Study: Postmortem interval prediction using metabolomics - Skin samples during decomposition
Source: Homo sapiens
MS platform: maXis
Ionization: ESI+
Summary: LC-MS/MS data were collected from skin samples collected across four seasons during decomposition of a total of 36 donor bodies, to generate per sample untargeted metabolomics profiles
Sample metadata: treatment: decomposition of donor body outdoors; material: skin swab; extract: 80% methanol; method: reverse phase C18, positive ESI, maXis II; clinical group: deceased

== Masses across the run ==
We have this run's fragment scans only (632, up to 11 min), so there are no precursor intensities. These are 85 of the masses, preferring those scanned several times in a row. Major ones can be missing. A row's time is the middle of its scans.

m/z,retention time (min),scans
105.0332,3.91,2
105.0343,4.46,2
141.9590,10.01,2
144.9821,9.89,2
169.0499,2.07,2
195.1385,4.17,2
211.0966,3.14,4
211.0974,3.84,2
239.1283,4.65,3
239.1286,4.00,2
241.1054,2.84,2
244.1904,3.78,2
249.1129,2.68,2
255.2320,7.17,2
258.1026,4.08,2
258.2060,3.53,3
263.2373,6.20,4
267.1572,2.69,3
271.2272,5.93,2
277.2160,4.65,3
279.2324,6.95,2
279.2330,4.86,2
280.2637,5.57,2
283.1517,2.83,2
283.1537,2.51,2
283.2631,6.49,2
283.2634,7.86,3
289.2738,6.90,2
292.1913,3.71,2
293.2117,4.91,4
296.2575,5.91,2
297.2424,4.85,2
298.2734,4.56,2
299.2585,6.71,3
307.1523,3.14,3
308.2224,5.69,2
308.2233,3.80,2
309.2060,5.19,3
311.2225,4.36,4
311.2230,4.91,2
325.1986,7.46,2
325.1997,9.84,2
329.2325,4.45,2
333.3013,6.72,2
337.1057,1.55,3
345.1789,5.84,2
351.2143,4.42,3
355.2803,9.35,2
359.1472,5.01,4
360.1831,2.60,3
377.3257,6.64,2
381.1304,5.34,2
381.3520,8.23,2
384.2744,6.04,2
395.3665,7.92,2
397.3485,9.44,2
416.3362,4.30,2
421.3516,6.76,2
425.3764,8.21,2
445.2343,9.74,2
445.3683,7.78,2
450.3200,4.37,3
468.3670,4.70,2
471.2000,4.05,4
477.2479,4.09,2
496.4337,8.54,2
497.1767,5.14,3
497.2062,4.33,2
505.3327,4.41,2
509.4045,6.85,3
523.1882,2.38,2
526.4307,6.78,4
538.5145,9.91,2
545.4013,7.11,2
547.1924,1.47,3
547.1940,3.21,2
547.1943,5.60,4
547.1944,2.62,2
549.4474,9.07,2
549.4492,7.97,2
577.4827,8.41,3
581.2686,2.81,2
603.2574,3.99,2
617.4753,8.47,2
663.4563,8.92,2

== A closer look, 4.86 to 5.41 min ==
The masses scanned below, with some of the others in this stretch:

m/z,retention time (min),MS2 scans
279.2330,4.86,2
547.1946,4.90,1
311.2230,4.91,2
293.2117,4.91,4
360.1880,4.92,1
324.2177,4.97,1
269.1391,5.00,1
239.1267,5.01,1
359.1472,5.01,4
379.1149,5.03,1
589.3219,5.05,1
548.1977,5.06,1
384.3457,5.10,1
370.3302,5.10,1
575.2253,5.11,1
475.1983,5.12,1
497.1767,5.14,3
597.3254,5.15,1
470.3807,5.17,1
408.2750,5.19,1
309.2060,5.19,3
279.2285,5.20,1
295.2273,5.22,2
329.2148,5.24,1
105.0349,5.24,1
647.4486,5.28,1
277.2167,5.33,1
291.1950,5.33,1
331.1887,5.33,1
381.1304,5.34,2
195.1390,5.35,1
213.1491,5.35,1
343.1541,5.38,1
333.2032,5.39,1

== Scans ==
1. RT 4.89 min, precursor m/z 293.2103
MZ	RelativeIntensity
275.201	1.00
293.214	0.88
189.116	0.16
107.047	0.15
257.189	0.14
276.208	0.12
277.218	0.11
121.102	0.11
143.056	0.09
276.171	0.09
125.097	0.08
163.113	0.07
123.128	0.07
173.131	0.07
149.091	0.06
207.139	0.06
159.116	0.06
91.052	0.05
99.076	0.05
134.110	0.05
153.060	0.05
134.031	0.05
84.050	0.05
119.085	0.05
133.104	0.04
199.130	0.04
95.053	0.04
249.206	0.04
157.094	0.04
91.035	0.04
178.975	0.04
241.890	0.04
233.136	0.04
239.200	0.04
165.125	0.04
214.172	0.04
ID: The ion is C18H29O3+. Confidence 0.96.
Fragment ions:
- 293.214 = C18H29O3+ (precursor)
- 275.201 = C18H27O2+ loss of H2O
- 257.189 = C18H25O+ loss of 2 H2O
- 207.139 = C13H19O2+ loss of C5H10O
- 173.131 = C13H17+
- 163.113 = C11H15O+
- 159.116 = C12H15+
- 125.097 = C8H13O+
- 121.102 = C9H13+
- 119.085 = C9H11+

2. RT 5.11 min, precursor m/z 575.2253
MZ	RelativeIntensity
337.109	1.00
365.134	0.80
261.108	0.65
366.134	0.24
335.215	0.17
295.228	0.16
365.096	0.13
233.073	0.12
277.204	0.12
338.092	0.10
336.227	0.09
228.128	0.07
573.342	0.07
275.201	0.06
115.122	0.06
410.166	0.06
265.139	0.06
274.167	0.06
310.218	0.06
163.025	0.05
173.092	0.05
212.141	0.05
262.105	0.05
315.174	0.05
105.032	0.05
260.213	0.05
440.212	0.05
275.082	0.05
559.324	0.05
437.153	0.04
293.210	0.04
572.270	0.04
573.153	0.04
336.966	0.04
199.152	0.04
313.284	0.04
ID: C31H36NaO9+; most likely C31H36O9 as [M+Na]+. No structure assigned. A better scan would help confirm this. Confidence 0.73.
Fragment ions:
- 437.153 = C23H26NaO7+
- 365.134 = C20H22NaO5+
- 365.096 = C19H18NaO6+
- 337.109 = C20H17O5+
- 265.139 = C13H22NaO4+
- 261.108 = C13H18NaO4+
- 173.092 = C10H14NaO+
- 163.025 = C5H7O6+
- 105.032 = C5H6NaO+

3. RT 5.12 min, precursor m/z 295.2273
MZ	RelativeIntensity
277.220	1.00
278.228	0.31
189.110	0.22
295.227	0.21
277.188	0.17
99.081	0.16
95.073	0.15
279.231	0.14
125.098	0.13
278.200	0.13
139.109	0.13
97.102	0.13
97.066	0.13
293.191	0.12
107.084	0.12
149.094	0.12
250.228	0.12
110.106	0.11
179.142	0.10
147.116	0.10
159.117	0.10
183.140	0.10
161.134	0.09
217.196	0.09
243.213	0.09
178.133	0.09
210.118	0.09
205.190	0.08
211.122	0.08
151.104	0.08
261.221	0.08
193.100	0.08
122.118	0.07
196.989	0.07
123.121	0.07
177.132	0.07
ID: Tentative composition C18H31O3+.

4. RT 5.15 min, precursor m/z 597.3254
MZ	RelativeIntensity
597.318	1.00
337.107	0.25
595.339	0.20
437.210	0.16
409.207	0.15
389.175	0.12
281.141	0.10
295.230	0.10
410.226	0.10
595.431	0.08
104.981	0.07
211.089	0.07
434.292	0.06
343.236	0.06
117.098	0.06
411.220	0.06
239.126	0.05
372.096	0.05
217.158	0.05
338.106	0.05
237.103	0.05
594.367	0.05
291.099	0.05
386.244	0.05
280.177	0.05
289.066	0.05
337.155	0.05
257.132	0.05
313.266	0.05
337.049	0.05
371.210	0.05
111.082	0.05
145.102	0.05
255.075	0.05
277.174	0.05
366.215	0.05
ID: Tentative composition C29H50NaO11+. Another ion of the same compound would help confirm this.

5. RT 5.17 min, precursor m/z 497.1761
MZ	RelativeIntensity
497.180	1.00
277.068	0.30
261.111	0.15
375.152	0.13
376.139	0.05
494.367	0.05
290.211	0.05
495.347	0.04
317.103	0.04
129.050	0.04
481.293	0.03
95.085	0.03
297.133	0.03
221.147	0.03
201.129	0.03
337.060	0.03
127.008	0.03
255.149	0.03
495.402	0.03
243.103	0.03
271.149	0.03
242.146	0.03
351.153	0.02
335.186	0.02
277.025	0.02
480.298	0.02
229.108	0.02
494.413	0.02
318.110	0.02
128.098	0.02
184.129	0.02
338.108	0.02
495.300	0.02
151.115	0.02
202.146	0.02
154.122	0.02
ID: C25H30NaO9+; most likely C25H30O9 as [M+Na]+. No structure assigned. Confidence 0.82. Class: Benzene and substituted derivatives. A better scan would help confirm this.
Fragment ions:
- 497.180 = C25H30NaO9+ (precursor)
- 351.153 = C20H24NaO4+
- 243.103 = C15H15O3+
- 229.108 = C11H17O5+
- 201.129 = C14H17O+

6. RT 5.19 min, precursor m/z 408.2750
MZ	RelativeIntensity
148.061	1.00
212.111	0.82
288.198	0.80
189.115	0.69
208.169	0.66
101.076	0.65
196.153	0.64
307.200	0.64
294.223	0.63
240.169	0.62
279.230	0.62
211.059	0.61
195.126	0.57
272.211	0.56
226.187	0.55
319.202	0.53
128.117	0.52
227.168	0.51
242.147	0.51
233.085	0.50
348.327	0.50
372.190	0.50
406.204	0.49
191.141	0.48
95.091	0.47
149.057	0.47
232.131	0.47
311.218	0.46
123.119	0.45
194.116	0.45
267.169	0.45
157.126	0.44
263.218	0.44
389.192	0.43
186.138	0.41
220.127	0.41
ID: Tentative composition C23H38NO5+. A better scan would help confirm this.

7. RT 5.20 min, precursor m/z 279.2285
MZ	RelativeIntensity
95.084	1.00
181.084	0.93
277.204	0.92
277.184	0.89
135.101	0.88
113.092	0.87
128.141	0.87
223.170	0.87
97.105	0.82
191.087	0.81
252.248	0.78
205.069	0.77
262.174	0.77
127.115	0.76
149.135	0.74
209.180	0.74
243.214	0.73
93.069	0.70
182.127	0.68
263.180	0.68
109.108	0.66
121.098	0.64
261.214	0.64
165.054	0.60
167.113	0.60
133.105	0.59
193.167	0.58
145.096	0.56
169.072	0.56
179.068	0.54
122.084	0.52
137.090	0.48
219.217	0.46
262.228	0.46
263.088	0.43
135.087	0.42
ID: Tentative composition C18H31O2+. A better scan would help confirm this. Much of the strong signal is not assigned to this ion.

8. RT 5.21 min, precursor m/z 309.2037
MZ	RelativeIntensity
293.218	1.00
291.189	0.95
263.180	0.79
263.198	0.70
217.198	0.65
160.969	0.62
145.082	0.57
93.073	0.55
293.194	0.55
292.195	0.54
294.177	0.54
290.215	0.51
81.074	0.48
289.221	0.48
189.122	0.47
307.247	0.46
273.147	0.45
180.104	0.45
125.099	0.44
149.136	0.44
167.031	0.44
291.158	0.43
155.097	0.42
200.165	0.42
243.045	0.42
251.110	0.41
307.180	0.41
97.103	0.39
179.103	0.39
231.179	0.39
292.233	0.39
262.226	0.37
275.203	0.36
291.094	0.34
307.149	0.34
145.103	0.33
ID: Mass differences fit CH2O2 to 263.198. By mass alone: 97.103 C7H13+. Formula: undetermined. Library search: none.

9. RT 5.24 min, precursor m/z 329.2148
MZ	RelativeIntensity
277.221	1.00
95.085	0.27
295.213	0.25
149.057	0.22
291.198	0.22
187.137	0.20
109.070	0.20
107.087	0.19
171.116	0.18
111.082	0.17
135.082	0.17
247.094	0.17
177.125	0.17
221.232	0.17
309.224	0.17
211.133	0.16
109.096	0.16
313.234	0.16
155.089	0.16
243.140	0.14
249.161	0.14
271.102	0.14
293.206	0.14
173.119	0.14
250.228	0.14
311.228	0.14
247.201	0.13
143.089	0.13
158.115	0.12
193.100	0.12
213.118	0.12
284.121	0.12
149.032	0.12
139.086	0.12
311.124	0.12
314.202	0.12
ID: By mass alone: 111.082 C7H11O+, 107.087 C8H11+. Formula: undetermined. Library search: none.

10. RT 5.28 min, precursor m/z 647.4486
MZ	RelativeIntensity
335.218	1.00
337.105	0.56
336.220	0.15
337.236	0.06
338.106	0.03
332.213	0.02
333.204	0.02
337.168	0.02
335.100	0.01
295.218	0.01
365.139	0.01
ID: The ion is C36H64NaO8+. Confidence 0.98.
Fragment ions:
- 335.218 = C18H32NaO4+

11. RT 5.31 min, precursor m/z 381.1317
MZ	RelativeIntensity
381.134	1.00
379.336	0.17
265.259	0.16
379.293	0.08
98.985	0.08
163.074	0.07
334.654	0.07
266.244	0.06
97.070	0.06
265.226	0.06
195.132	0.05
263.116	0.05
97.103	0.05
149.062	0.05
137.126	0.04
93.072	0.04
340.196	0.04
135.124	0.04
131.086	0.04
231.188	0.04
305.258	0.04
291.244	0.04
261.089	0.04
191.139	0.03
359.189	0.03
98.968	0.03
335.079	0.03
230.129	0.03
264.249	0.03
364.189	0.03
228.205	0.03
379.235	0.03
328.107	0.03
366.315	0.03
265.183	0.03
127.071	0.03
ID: Tentative composition C20H22NaO6+. Another ion of the same compound would help confirm this.

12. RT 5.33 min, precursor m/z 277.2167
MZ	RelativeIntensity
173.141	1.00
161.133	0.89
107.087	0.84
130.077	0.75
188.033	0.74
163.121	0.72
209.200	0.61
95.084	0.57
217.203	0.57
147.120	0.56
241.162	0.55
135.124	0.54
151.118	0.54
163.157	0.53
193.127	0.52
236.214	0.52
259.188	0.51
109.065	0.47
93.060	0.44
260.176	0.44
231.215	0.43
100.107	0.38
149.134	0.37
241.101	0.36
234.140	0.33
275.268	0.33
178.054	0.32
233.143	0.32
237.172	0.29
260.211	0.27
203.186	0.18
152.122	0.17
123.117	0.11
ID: Tentative composition C18H29O2+. A better scan would help confirm this.

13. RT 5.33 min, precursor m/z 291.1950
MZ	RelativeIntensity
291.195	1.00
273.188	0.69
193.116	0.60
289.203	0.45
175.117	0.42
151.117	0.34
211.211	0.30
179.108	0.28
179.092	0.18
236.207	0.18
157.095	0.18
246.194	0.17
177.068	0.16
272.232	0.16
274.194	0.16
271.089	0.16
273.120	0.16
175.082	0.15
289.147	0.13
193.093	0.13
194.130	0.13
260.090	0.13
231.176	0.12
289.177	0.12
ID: The ion is C18H27O3+. A better scan would help confirm this. Much of the strong signal is not assigned to this ion.

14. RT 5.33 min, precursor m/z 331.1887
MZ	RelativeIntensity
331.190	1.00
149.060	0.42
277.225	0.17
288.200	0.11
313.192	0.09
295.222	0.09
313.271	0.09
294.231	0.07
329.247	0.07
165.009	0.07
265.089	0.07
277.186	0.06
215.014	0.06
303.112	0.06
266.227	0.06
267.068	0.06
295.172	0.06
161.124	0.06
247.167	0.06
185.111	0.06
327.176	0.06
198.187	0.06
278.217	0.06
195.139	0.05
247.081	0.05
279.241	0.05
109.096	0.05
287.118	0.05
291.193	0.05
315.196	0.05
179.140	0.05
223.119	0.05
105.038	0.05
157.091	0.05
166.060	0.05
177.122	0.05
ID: Tentative composition C20H27O4+. A better scan would help confirm this.

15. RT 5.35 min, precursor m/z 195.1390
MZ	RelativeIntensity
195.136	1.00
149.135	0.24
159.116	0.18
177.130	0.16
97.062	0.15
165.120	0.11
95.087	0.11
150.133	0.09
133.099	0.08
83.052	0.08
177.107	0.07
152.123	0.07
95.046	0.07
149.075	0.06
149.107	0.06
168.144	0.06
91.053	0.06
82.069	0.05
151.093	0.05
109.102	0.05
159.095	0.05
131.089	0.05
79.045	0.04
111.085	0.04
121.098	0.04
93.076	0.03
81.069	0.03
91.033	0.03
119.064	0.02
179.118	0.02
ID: Tentative composition C12H19O2+.

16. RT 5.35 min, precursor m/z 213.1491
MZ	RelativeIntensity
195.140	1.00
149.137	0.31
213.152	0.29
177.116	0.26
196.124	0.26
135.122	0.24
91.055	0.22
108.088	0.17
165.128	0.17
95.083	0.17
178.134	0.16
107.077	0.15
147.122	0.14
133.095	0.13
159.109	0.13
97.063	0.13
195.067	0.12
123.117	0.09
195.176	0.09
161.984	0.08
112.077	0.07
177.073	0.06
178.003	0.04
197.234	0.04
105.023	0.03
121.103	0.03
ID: Tentative composition C12H21O3+.

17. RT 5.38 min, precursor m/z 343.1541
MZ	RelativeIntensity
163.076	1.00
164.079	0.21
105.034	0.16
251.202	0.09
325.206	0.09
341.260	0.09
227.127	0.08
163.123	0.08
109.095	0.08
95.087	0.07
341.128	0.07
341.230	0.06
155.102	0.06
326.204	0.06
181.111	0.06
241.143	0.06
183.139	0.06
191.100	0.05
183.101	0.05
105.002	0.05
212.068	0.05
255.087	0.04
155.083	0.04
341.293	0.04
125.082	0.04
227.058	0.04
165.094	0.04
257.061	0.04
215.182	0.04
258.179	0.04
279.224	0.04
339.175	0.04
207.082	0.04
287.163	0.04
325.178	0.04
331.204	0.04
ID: Tentatively Di(propylene glycol) dibenzoate, CC(COCC(C)OC(=O)c1ccccc1)OC(=O)c1ccccc1 (C20H22O5, [M+H]+). Confidence 0.60.
Possible structures for C20H22O5 [M+H]+ (probability):
- Di(propylene glycol) dibenzoate, CC(COCC(C)OC(=O)c1ccccc1)OC(=O)c1ccccc1 0.60
- 2-(2-benzoyloxypropoxy)propyl benzoate, CC(COC(=O)c1ccccc1)OCC(C)OC(=O)c1ccccc1 0.04
- none of these 0.36
Fragment ions:
- 227.127 = C12H19O4+
- 183.101 = C10H15O3+
- 163.076 = C10H11O2+
- 105.034 = C7H5O+
- 95.087 = C7H11+

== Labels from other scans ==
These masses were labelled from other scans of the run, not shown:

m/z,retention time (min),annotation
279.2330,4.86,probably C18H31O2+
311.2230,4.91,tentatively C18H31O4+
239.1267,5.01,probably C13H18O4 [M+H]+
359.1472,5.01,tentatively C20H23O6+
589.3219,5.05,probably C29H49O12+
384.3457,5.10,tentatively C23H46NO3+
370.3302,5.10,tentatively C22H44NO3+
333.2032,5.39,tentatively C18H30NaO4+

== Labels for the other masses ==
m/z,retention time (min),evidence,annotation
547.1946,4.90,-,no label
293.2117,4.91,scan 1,C18H29O3+
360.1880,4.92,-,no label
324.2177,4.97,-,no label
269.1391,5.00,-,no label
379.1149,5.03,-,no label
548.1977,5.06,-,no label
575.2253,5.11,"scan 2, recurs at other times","probably C31H36O9 [M+Na]+ (perhaps background, or a peak's tail)"
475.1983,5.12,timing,probably [M+H]+ of the molecule that gives 497.1767 (C25H30O9)
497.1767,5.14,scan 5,probably C25H30O9 [M+Na]+
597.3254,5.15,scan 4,tentatively C29H50NaO11+
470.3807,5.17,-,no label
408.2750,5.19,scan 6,tentatively C23H38NO5+
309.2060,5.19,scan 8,no label
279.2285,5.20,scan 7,tentatively C18H31O2+ (the spectrum may be mixed)
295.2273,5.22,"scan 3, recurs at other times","tentatively C18H31O3+ (perhaps background, or a peak's tail)"
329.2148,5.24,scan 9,no label
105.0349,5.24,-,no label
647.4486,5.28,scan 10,C36H64NaO8+
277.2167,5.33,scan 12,tentatively C18H29O2+
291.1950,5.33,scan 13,probably C18H27O3+ (the spectrum may be mixed)
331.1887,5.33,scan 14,tentatively C20H27O4+
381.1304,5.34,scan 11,tentatively C20H22NaO6+
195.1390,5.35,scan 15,tentatively C12H19O2+
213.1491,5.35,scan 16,tentatively C12H21O3+
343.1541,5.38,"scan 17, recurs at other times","tentatively Di(propylene glycol) dibenzoate, C20H22O5 [M+H]+, usually a lab contaminant (perhaps background, or a peak's tail)"

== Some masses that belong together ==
- At 5.14 min, 2 masses probably come from one molecule, C25H30O9: 497.1767 [M+Na]+ and 475.1983 [M+H]+.